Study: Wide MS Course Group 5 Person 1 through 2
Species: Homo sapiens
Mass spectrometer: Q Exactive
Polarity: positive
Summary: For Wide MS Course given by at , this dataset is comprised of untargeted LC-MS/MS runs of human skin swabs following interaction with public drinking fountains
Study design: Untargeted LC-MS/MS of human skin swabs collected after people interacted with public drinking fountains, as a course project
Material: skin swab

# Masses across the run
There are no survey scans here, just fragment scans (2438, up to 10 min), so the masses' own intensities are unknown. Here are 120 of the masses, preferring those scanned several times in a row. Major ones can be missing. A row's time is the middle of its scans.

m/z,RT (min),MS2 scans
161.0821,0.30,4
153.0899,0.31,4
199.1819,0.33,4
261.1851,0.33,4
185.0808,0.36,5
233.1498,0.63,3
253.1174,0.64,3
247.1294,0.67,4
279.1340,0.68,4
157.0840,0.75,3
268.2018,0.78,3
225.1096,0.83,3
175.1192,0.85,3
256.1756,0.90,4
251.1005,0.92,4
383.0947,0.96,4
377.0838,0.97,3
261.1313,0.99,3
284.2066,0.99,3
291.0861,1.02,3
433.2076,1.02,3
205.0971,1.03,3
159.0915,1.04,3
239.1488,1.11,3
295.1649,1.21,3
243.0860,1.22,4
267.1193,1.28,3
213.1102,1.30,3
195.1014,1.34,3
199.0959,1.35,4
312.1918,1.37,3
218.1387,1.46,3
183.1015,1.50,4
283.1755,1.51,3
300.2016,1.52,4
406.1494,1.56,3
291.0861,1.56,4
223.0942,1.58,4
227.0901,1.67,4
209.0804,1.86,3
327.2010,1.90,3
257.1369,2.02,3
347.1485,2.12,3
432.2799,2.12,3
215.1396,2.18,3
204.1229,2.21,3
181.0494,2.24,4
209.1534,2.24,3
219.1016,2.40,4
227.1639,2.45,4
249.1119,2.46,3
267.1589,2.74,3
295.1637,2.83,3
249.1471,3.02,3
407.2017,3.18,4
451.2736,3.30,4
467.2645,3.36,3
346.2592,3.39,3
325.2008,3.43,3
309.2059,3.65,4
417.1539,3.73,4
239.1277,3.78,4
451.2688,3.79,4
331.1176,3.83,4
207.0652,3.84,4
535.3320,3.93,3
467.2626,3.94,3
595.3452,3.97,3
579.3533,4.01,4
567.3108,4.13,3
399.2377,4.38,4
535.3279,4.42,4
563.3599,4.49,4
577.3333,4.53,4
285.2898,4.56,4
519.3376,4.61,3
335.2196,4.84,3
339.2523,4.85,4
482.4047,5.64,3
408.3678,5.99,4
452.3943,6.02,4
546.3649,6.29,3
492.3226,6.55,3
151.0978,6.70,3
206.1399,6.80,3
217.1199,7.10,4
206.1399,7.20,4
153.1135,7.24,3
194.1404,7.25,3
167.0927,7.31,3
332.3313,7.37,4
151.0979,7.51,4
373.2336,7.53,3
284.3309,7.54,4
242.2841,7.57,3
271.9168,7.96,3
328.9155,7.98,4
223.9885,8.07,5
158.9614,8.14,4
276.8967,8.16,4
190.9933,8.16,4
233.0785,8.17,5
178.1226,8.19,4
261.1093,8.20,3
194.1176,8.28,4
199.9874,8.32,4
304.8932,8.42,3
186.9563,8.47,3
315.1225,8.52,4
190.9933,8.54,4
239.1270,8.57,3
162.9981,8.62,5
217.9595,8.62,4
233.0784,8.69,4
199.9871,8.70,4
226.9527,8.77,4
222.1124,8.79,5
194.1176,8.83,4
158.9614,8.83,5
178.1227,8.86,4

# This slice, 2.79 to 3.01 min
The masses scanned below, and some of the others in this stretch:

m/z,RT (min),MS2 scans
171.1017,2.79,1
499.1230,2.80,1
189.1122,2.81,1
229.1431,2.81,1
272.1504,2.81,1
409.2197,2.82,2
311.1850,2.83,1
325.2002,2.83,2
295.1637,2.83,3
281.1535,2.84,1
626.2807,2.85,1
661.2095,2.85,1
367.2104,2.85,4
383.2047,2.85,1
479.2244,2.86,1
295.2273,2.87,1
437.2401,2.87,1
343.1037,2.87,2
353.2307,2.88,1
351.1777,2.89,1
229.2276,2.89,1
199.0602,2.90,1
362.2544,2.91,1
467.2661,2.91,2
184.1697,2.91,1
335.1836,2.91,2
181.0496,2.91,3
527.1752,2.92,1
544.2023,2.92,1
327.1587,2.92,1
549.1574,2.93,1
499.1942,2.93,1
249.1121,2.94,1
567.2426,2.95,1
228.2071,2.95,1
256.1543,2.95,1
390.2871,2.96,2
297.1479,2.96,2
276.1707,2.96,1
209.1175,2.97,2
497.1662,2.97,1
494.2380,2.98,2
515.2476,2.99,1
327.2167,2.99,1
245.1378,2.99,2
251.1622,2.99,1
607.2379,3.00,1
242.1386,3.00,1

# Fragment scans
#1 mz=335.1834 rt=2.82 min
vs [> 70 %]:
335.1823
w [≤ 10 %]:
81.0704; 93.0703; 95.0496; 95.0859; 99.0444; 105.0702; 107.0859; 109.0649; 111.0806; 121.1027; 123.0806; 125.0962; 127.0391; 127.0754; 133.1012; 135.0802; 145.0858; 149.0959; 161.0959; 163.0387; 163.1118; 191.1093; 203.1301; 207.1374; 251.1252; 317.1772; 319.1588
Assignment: By mass alone: 133.1012 C10H13+, 109.0649 C7H9O+, 107.0859 C8H11+, 105.0702 C8H9+, 99.0444 C5H7O2+, 95.0859 C7H11+, 95.0496 C6H7O+, 93.0703 C7H9+, 81.0704 C6H9+. No formula scored well. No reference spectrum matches.

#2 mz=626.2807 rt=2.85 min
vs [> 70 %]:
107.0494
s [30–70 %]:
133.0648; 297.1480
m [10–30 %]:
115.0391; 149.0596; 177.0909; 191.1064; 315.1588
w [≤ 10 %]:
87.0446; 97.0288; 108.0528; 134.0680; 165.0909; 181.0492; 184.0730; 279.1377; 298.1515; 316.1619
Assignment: Likely formula C30H40O13 ([M+NH4]+, ion C30H44NO13+). Class: Diarylheptanoids.
Possible structures for C30H40O13 [M+NH4]+ (probability): 5% O=C(CCc1ccc(O)cc1)CC(CCc1ccc(O)cc1)OC1OC(CO)C(O)C(O)C1OC1OCC(O)(CO)C1O; 4% O=C(CCc1ccc(O)cc1)CC(CCc1ccc(O)cc1)OC1OC(COC2OC(CO)C(O)C2O)C(O)C(O)C1O; 4% O=C(CCc1ccc(O)cc1)CC(CCc1ccc(O)cc1)OC1OC(COC2OCC(O)(CO)C2O)C(O)C(O)C1O; 3% O=C(CCc1ccc(O)cc1)CC(CCc1ccc(O)cc1)OC1OCC(O)C(OC2OC(CO)C(O)C(O)C2O)C1O; 84% none of these
Annotated peaks: 87.0446 C4H7O2+; 97.0288 C5H5O2+; 107.0494 C7H7O+; 115.0391 C5H7O3+; 133.0648 C9H9O+; 149.0596 C9H9O2+; 165.0909 C10H13O2+; 177.0909 C11H13O2+; 181.0492 C9H9O4+; 191.1064 C12H15O2+; 279.1377 C19H19O2+; 297.1480 C19H21O3+; 315.1588 C19H23O4+

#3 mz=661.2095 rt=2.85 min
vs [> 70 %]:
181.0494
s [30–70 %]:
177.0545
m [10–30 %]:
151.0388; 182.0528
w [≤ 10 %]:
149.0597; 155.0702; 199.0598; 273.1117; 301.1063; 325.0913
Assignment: Composition C32H37O15+; not identified further.
Annotated peaks: 149.0597 C9H9O2+; 151.0388 C8H7O3+; 155.0702 C8H11O3+; 177.0545 C10H9O3+; 181.0494 C9H9O4+; 199.0598 C9H11O5+; 273.1117 C16H17O4+; 301.1063 C17H17O5+; 325.0913 C15H17O8+

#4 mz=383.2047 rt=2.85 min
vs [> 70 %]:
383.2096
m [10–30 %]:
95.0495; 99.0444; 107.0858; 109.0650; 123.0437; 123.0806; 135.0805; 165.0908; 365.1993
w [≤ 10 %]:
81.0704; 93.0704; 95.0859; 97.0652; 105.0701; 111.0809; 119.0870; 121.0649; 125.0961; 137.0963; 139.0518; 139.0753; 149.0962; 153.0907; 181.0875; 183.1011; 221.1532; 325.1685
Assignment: Mass differences fit C6H10O5 to 221.1532. By mass alone: 137.0963 C9H13O+, 123.0806 C8H11O+, 111.0809 C7H11O+, 109.0650 C7H9O+, 107.0858 C8H11+, 105.0701 C8H9+, 99.0444 C5H7O2+, 97.0652 C6H9O+, 95.0859 C7H11+, 95.0495 C6H7O+, 93.0704 C7H9+, 81.0704 C6H9+. No formula scored well. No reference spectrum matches.

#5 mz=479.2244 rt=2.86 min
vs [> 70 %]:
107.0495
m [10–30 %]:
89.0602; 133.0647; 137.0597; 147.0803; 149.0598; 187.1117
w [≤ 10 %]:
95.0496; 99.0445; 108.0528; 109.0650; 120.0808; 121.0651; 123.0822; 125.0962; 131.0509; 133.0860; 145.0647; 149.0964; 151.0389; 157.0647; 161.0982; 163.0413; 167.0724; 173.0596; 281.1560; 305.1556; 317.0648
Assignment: [M+H]+ of C25H34O9; a weak lead is OCC1OC(OC(CCc2ccc(O)cc2)CC(O)CCc2ccc(O)cc2)C(O)C(O)C1O or something close to it.
Possible structures for C25H34O9 [M+H]+ (probability): 19% OCC1OC(OC(CCc2ccc(O)cc2)CC(O)CCc2ccc(O)cc2)C(O)C(O)C1O; 81% none of these
Annotated peaks: 89.0602 C4H9O2+; 95.0496 C6H7O+; 99.0445 C5H7O2+; 107.0495 C7H7O+; 109.0650 C7H9O+; 121.0651 C8H9O+; 125.0962 C8H13O+; 133.0647 C9H9O+; 133.0860 C6H13O3+; 137.0597 C8H9O2+; 145.0647 C10H9O+; 147.0803 C10H11O+; 149.0598 C9H9O2+; 149.0964 C10H13O+; 151.0389 C8H7O3+; 157.0647 C11H9O+; 173.0596 C11H9O2+; 187.1117 C13H15O+

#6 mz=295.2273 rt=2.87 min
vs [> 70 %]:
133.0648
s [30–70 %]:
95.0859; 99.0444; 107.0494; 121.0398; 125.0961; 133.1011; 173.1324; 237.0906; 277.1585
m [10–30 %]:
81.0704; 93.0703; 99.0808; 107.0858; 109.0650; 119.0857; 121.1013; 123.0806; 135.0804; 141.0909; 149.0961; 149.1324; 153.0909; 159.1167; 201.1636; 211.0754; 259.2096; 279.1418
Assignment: Likely formula C18H30O3 ([M+H]+, ion C18H31O3+).
Annotated peaks: 81.0704 C6H9+; 93.0703 C7H9+; 95.0859 C7H11+; 99.0444 C5H7O2+; 99.0808 C6H11O+; 107.0494 C7H7O+; 107.0858 C8H11+; 109.0650 C7H9O+; 119.0857 C9H11+; 121.1013 C9H13+; 123.0806 C8H11O+; 125.0961 C8H13O+; 133.0648 C9H9O+; 133.1011 C10H13+; 135.0804 C9H11O+; 141.0909 C8H13O2+; 149.0961 C10H13O+; 149.1324 C11H17+; 153.0909 C9H13O2+; 159.1167 C12H15+; 201.1636 C15H21+

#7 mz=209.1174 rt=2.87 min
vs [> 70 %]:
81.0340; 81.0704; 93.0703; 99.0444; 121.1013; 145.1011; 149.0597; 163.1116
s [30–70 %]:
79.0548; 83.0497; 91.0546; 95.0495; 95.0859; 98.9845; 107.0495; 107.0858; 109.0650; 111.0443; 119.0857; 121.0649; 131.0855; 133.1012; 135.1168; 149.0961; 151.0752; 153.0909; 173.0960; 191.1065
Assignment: Composition C12H17O3+; not identified further.
Annotated peaks: 79.0548 C6H7+; 81.0340 C5H5O+; 81.0704 C6H9+; 83.0497 C5H7O+; 91.0546 C7H7+; 93.0703 C7H9+; 95.0495 C6H7O+; 95.0859 C7H11+; 99.0444 C5H7O2+; 107.0495 C7H7O+; 107.0858 C8H11+; 109.0650 C7H9O+; 111.0443 C6H7O2+ (C6H10O lost); 119.0857 C9H11+ (C3H6O3 lost); 121.0649 C8H9O+ (C4H8O2 lost); 121.1013 C9H13+ (C3H4O3 lost); 131.0855 C10H11+ (C2H6O3 lost); 133.1012 C10H13+ (C2H4O3 lost); 135.1168 C10H15+ (C2H2O3 lost); 145.1011 C11H13+ (CH2O2 + H2O lost); 149.0597 C9H9O2+ (C3H8O lost); 149.0961 C10H13O+ (C2H4O2 lost); 151.0752 C9H11O2+ (C3H6O lost); 153.0909 C9H13O2+ (C3H4O lost); 163.1116 C11H15O+ (CH2O2 lost); 173.0960 C12H13O+ (2 H2O lost); 191.1065 C12H15O2+ (H2O lost)

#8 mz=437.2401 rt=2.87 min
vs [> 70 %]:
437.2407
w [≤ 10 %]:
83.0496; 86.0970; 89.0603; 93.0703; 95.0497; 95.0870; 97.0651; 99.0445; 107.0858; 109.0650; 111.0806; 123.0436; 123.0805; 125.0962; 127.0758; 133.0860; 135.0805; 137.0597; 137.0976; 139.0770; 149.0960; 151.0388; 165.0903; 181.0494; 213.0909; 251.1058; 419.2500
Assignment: By mass alone: 127.0758 C7H11O2+, 111.0806 C7H11O+, 109.0650 C7H9O+, 107.0858 C8H11+, 99.0445 C5H7O2+, 97.0651 C6H9O+, 95.0497 C6H7O+, 93.0703 C7H9+, 89.0603 C4H9O2+, 86.0970 C5H12N+, 83.0496 C5H7O+. No formula scored well. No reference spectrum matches.

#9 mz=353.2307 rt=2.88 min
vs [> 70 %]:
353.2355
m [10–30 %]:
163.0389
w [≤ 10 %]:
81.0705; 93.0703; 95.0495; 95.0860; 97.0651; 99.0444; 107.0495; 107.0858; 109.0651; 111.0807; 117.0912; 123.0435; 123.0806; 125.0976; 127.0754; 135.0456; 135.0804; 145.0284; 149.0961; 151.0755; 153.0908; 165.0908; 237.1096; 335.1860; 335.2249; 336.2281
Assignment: By mass alone: 123.0806 C8H11O+, 117.0912 C6H13O2+, 111.0807 C7H11O+, 109.0651 C7H9O+, 107.0858 C8H11+, 107.0495 C7H7O+, 99.0444 C5H7O2+, 97.0651 C6H9O+, 95.0860 C7H11+, 95.0495 C6H7O+, 93.0703 C7H9+. Tentative formulas, best first: C20H33O5+ 0.15. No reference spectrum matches.

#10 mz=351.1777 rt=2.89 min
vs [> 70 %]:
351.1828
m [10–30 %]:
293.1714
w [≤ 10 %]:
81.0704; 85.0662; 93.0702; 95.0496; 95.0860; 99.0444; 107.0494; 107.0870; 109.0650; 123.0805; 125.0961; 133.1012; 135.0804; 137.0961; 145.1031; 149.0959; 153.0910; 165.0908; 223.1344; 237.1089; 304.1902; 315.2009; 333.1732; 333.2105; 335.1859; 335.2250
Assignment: Mass differences fit HCl to 315.2009. By mass alone: 133.1012 C10H13+, 109.0650 C7H9O+, 107.0494 C7H7O+, 99.0444 C5H7O2+, 95.0860 C7H11+, 95.0496 C6H7O+, 93.0702 C7H9+, 81.0704 C6H9+. No formula scored well. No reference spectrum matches.

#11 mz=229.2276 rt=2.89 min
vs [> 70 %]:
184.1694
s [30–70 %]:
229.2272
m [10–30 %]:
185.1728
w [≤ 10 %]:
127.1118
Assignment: Likely N-[3-(dimethylamino)propyl]octanamide, CCCCCCCC(=O)NCCCN(C)C (C13H28N2O, [M+H]+).
Possible structures for C13H28N2O [M+H]+ (probability): 78% N-[3-(dimethylamino)propyl]octanamide, CCCCCCCC(=O)NCCCN(C)C; 22% none of these
Annotated peaks: 127.1118 C8H15O+ (*C(=O)CCCCCCC); 184.1694 C11H22NO+ (C2H7N lost); 229.2272 C13H29N2O+ precursor

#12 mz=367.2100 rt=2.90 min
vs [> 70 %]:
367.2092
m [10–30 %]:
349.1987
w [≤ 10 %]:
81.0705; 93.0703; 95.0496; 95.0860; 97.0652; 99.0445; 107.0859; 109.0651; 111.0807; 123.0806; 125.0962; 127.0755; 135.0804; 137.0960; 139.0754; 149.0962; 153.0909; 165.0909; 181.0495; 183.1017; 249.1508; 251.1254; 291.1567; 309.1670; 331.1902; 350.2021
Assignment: Likely formula C18H32O6 ([M+Na]+, ion C18H32NaO6+).
Possible structures for C18H32O6 [M+Na]+ (probability): 9% delta14-9-PhytoF, CCC(O)C=CC(O)C1CC(O)C(CCCCCCCC(=O)O)O1; 5% delta10-13-PhytoF, CCC1OC(C(O)C=CC(O)CCCCCCCC(=O)O)CC1O; 4% FA 18:2+4O, CCC(O)C1CC(O)C(C=CC(O)CCCCCCCC(=O)O)O1; 3% delta14-10-PhytoF, CCC(O)C=CC1OC(C(O)CCCCCCCC(=O)O)CC1O; 79% none of these
Annotated peaks: 81.0705 C6H9+; 93.0703 C7H9+; 95.0496 C6H7O+; 95.0860 C7H11+; 97.0652 C6H9O+; 99.0445 C5H7O2+; 107.0859 C8H11+; 109.0651 C7H9O+; 111.0807 C7H11O+; 123.0806 C8H11O+; 125.0962 C8H13O+; 127.0755 C7H11O2+; 135.0804 C9H11O+; 137.0960 C9H13O+; 139.0754 C8H11O2+; 149.0962 C10H13O+; 153.0909 C9H13O2+; 165.0909 C10H13O2+; 181.0495 C9H9O4+; 183.1017 C10H15O3+; 251.1254 C12H20NaO4+; 291.1567 C15H24NaO4+ (C3H8O2 lost); 309.1670 C15H26NaO5+ (C3H6O lost); 349.1987 C18H30NaO5+ (H2O lost); 367.2092 C18H32NaO6+ precursor

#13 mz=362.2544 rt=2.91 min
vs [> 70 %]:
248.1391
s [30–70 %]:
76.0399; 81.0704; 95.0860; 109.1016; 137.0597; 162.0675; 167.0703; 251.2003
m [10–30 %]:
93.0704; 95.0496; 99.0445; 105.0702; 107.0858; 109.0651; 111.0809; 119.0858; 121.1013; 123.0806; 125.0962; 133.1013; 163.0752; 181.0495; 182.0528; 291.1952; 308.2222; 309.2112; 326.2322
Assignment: Likely formula C18H35NO6 ([M+H]+, ion C18H36NO6+). Class: Carboxylic acids and derivatives. A better scan would help confirm this.
Possible structures for C18H35NO6 [M+H]+ (probability): 15% O=C(O)CNC(=O)CCCCCCCC(O)C(O)CCCCCCO (in silico); 85% none of these
Annotated peaks: 76.0399 C2H6NO2+; 81.0704 C6H9+; 93.0704 C7H9+; 95.0496 C6H7O+; 95.0860 C7H11+; 99.0445 C5H7O2+; 105.0702 C8H9+; 107.0858 C8H11+; 109.0651 C7H9O+; 109.1016 C8H13+; 111.0809 C7H11O+; 119.0858 C9H11+; 121.1013 C9H13+; 123.0806 C8H11O+; 125.0962 C8H13O+; 133.1013 C10H13+; 137.0597 C8H9O2+; 162.0675 C10H10O2+•; 163.0752 C10H11O2+; 167.0703 C9H11O3+; 181.0495 C9H9O4+; 251.2003 C16H27O2+; 291.1952 C18H27O3+; 308.2222 C18H30NO3+ (3 H2O lost); 326.2322 C18H32NO4+ (2 H2O lost)

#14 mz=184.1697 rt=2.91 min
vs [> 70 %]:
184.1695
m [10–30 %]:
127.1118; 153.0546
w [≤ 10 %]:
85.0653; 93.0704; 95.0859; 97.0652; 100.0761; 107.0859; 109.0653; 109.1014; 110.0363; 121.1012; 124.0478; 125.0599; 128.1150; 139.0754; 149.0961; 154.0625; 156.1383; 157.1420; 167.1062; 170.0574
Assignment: Best ion formula, uncertain: C11H22NO+. May be an in-source fragment.

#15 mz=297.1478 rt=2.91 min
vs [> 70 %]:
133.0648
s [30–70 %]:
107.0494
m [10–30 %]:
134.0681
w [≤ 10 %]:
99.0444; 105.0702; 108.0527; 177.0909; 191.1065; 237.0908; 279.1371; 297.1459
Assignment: Composition C19H21O3+; not identified further.
Annotated peaks: 99.0444 C5H7O2+; 105.0702 C8H9+; 107.0494 C7H7O+; 133.0648 C9H9O+; 177.0909 C11H13O2+; 191.1065 C12H15O2+; 237.0908 C16H13O2+ (C3H8O lost); 279.1371 C19H19O2+ (H2O lost); 297.1459 C19H21O3+ precursor

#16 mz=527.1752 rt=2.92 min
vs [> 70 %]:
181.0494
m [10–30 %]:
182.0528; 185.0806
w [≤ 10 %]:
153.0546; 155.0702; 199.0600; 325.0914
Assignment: [M+H]+ of C24H30O13; a weak lead is COc1cc(C(=O)OCC2OC(Oc3cc(OC)c(OC)c(OC)c3)C(O)C(O)C2O)cc(OC)c1O or something close to it.
Possible structures for C24H30O13 [M+H]+ (probability): 12% COc1cc(C(=O)OCC2OC(Oc3cc(OC)c(OC)c(OC)c3)C(O)C(O)C2O)cc(OC)c1O; 4% COc1cc(OC)c(OC2OC(COC(=O)c3cc(OC)c(O)c(OC)c3)C(O)C(O)C2O)c(OC)c1 (in silico); 84% none of these
Annotated peaks: 153.0546 C8H9O3+; 155.0702 C8H11O3+; 181.0494 C9H9O4+; 185.0806 C9H13O4+; 199.0600 C9H11O5+; 325.0914 C15H17O8+

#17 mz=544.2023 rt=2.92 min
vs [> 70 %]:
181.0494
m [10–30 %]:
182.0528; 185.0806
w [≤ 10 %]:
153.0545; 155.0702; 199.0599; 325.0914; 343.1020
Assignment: Comes out with scan 16, and together they fit one molecule, C24H30O13, as [M+H]+ there and [M+NH4]+ here. [M+NH4]+ of C24H30O13; a weak lead is COc1cc(C(=O)OCC2OC(Oc3cc(OC)c(OC)c(OC)c3)C(O)C(O)C2O)cc(OC)c1O or something close to it. Class: Tannins.
Possible structures for C24H30O13 [M+NH4]+ (probability): 38% COc1cc(C(=O)OCC2OC(Oc3cc(OC)c(OC)c(OC)c3)C(O)C(O)C2O)cc(OC)c1O; 62% none of these
Annotated peaks: 153.0545 C8H9O3+; 155.0702 C8H11O3+; 181.0494 C9H9O4+; 185.0806 C9H13O4+; 199.0599 C9H11O5+; 325.0914 C15H17O8+; 343.1020 C15H19O9+

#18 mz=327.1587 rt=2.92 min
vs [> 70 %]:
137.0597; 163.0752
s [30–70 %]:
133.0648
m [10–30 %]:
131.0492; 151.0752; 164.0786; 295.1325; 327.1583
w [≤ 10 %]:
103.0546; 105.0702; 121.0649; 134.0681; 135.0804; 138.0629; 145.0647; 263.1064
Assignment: Composition C20H23O4+; not identified further.
Annotated peaks: 103.0546 C8H7+; 105.0702 C8H9+; 121.0649 C8H9O+; 131.0492 C9H7O+; 133.0648 C9H9O+; 135.0804 C9H11O+; 137.0597 C8H9O2+; 145.0647 C10H9O+; 151.0752 C9H11O2+; 163.0752 C10H11O2+; 263.1064 C18H15O2+; 295.1325 C19H19O3+ (CH4O lost); 327.1583 C20H23O4+ precursor

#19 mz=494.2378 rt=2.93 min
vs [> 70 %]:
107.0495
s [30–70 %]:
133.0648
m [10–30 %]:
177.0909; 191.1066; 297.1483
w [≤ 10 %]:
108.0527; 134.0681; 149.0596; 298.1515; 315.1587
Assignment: 1,7-bis(4-hydroxyphenyl)-5-[(2R,3R,4S,5S,6R)-3,4,5-trihydroxy-6-(hydroxymethyl)oxan-2-yl]oxyheptan-3-one, C25H32O9, [M+NH4]+, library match (level 2). SMILES O=C(CCc1ccc(O)cc1)CC(CCc1ccc(O)cc1)OC1OC(CO)C(O)C(O)C1O Regioisomers cannot be ruled out by MS2.
Annotated peaks: 107.0495 C7H7O+; 133.0648 C9H9O+; 149.0596 C9H9O2+; 177.0909 C11H13O2+; 191.1066 C12H15O2+; 297.1483 C19H21O3+; 315.1587 C19H23O4+

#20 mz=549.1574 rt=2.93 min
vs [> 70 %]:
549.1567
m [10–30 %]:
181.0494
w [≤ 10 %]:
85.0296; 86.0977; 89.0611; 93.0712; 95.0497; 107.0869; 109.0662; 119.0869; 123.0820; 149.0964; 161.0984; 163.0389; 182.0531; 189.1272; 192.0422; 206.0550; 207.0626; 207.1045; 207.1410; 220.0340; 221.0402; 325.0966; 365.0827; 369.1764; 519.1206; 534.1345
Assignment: Appears at about the same time as scan 16, and the two masses fit one molecule, C24H30O13, as [M+H]+ there and [M+Na]+ here. [M+Na]+ of C24H30O13; a weak lead is COc1cc(C(=O)OCC2OC(Oc3cc(OC)c(OC)c(OC)c3)C(O)C(O)C2O)cc(OC)c1O or something close to it.
Possible structures for C24H30O13 [M+Na]+ (probability): 19% COc1cc(C(=O)OCC2OC(Oc3cc(OC)c(OC)c(OC)c3)C(O)C(O)C2O)cc(OC)c1O; 3% COc1cc(OC)c(OC2OC(COC(=O)c3cc(OC)c(O)c(OC)c3)C(O)C(O)C2O)c(OC)c1 (in silico); 78% none of these
Annotated peaks: 95.0497 C6H7O+; 149.0964 C10H13O+; 163.0389 C9H7O3+; 181.0494 C9H9O4+; 189.1272 C13H17O+; 207.0626 C9H12NaO4+; 220.0340 C9H9NaO5+•; 365.0827 C15H18NaO9+; 549.1567 C24H30NaO13+ precursor

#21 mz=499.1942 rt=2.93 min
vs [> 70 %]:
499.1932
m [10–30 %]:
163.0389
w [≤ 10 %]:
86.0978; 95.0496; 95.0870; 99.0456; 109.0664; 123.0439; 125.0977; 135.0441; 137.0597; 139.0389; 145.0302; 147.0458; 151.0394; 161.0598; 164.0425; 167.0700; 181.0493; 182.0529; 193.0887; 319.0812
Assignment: Comes out with scan 19, and the two masses fit one molecule, C25H32O9, as [M+NH4]+ there and [M+Na]+ here. Without that clue: Likely O=C(CCc1ccc(O)cc1)CC(CCc1ccc(O)cc1)OC1OC(CO)C(O)C(O)C1O or a close isomer (C25H32O9, [M+Na]+). Another ion of the same compound would help confirm this.
Annotated peaks: 95.0496 C6H7O+; 123.0439 C7H7O2+; 135.0441 C8H7O2+; 137.0597 C8H9O2+; 139.0389 C7H7O3+; 151.0394 C8H7O3+; 161.0598 C10H9O2+; 163.0389 C9H7O3+; 167.0700 C9H11O3+; 181.0493 C9H9O4+; 319.0812 C16H15O7+; 499.1932 C25H32NaO9+ precursor

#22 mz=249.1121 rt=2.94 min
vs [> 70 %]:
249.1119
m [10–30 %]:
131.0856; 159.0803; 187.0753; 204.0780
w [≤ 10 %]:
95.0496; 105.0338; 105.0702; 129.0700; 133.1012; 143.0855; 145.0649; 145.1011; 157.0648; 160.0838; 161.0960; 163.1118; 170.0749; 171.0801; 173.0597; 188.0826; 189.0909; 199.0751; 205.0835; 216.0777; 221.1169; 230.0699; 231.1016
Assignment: Composition C14H17O4+; not identified further.
Annotated peaks: 95.0496 C6H7O+; 105.0338 C7H5O+; 105.0702 C8H9+; 129.0700 C10H9+; 131.0856 C10H11+; 133.1012 C10H13+; 143.0855 C11H11+; 145.0649 C10H9O+; 145.1011 C11H13+; 157.0648 C11H9O+ (C3H8O3 lost); 159.0803 C11H11O+ (C3H6O3 lost); 161.0960 C11H13O+ (C3H4O3 lost); 163.1118 C11H15O+ (C3H2O3 lost); 171.0801 C12H11O+ (C2H6O3 lost); 173.0597 C11H9O2+ (C3H8O2 lost); 187.0753 C12H11O2+ (C2H6O2 lost); 188.0826 C12H12O2+•; 189.0909 C12H13O2+ (C2H4O2 lost); 199.0751 C13H11O2+; 204.0780 C12H12O3+•; 216.0777 C13H12O3+•; 221.1169 C13H17O3+ (CO lost); 231.1016 C14H15O3+ (H2O lost); 249.1119 C14H17O4+ precursor

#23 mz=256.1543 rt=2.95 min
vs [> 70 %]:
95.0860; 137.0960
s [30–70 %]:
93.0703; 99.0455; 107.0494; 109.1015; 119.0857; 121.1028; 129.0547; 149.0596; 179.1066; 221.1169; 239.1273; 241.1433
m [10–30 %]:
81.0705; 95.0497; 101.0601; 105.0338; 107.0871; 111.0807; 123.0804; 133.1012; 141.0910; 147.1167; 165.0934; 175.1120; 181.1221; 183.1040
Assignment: Composition C13H22NO4+; not identified further.
Annotated peaks: 81.0705 C6H9+; 93.0703 C7H9+; 95.0497 C6H7O+; 95.0860 C7H11+; 101.0601 C5H9O2+; 105.0338 C7H5O+; 107.0494 C7H7O+; 109.1015 C8H13+; 111.0807 C7H11O+; 119.0857 C9H11+; 123.0804 C8H11O+; 129.0547 C6H9O3+; 133.1012 C10H13+; 137.0960 C9H13O+; 141.0910 C8H13O2+; 147.1167 C11H15+; 175.1120 C12H15O+; 179.1066 C11H15O2+ (C2H7NO2 lost); 181.1221 C11H17O2+ (C2H5NO2 lost); 183.1040 C13H13N+•; 221.1169 C13H17O3+ (H2O + NH3 lost); 239.1273 C13H19O4+ (NH3 lost)

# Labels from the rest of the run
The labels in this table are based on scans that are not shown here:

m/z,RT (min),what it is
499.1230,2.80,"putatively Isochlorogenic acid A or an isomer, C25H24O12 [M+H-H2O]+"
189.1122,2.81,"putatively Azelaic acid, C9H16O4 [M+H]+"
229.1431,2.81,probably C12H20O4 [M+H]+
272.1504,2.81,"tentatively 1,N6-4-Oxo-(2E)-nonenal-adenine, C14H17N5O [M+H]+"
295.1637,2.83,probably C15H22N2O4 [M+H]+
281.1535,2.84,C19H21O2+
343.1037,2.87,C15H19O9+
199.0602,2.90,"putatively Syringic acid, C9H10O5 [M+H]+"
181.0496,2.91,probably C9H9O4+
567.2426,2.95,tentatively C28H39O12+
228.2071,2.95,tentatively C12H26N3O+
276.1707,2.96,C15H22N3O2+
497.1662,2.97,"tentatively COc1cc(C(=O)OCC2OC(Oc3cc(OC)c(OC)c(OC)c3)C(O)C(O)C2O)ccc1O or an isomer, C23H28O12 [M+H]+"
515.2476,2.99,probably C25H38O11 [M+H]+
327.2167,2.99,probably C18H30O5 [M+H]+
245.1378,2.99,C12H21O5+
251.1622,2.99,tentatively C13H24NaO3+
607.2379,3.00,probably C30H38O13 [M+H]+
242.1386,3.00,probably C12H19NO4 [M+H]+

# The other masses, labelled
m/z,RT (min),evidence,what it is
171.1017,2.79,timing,probably [M+H-H2O]+ of the molecule that gives 189.1122 (putatively Azelaic acid)
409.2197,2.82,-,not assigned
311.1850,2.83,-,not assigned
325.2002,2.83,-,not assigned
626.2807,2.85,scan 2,probably C30H40O13 [M+NH4]+
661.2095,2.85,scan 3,C32H37O15+
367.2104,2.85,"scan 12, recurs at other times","probably C18H32O6 [M+Na]+ (perhaps background, or a peak's tail)"
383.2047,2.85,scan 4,not assigned
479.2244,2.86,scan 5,"tentatively OCC1OC(OC(CCc2ccc(O)cc2)CC(O)CCc2ccc(O)cc2)C(O)C(O)C1O or an isomer, C25H34O9 [M+H]+"
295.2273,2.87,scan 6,probably C18H30O3 [M+H]+
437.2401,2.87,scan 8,not assigned
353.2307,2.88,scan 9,not assigned
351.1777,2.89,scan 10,not assigned
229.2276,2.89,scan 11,"likely N-[3-(dimethylamino)propyl]octanamide, C13H28N2O [M+H]+, usually a lab contaminant"
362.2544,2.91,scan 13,probably C18H35NO6 [M+H]+
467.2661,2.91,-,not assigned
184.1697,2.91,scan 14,tentatively C11H22NO+
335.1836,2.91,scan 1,not assigned
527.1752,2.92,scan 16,"tentatively COc1cc(C(=O)OCC2OC(Oc3cc(OC)c(OC)c(OC)c3)C(O)C(O)C2O)cc(OC)c1O or an isomer, C24H30O13 [M+H]+"
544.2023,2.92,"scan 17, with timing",probably [M+NH4]+ of the molecule that gives 527.1752 (C24H30O13)
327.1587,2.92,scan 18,C20H23O4+
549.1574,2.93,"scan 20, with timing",probably [M+Na]+ of the molecule that gives 527.1752 (C24H30O13)
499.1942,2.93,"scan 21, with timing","likely O=C(CCc1ccc(O)cc1)CC(CCc1ccc(O)cc1)OC1OC(CO)C(O)C(O)C1O or an isomer, C25H32O9 [M+Na]+, though it may just be [M+Na]+ of the molecule that gives 494.2380 (C25H32O9)"
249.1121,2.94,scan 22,C14H17O4+
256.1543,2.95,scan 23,C13H22NO4+
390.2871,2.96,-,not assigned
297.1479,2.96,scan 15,C19H21O3+
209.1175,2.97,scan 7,C12H17O3+
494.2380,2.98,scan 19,"putatively 1,7-bis(4-hydroxyphenyl)-5-[(2R,3R,4S,5S,6R)-3,4,5-trihydroxy-6-(hydroxymethyl)oxan-2-yl]oxyheptan-3-one or an isomer, C25H32O9 [M+NH4]+"

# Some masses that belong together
- At 2.81 min, 2 masses probably come from one molecule, putatively Azelaic acid (C9H16O4): 189.1122 [M+H]+ and 171.1017 [M+H-H2O]+.
- At 2.92 min, 3 masses probably come from one molecule, tentatively COc1cc(C(=O)OCC2OC(Oc3cc(OC)c(OC)c(OC)c3)C(O)C(O)C2O)cc(OC)c1O or an isomer (C24H30O13): 527.1752 [M+H]+, 549.1574 [M+Na]+ and 544.2023 [M+NH4]+.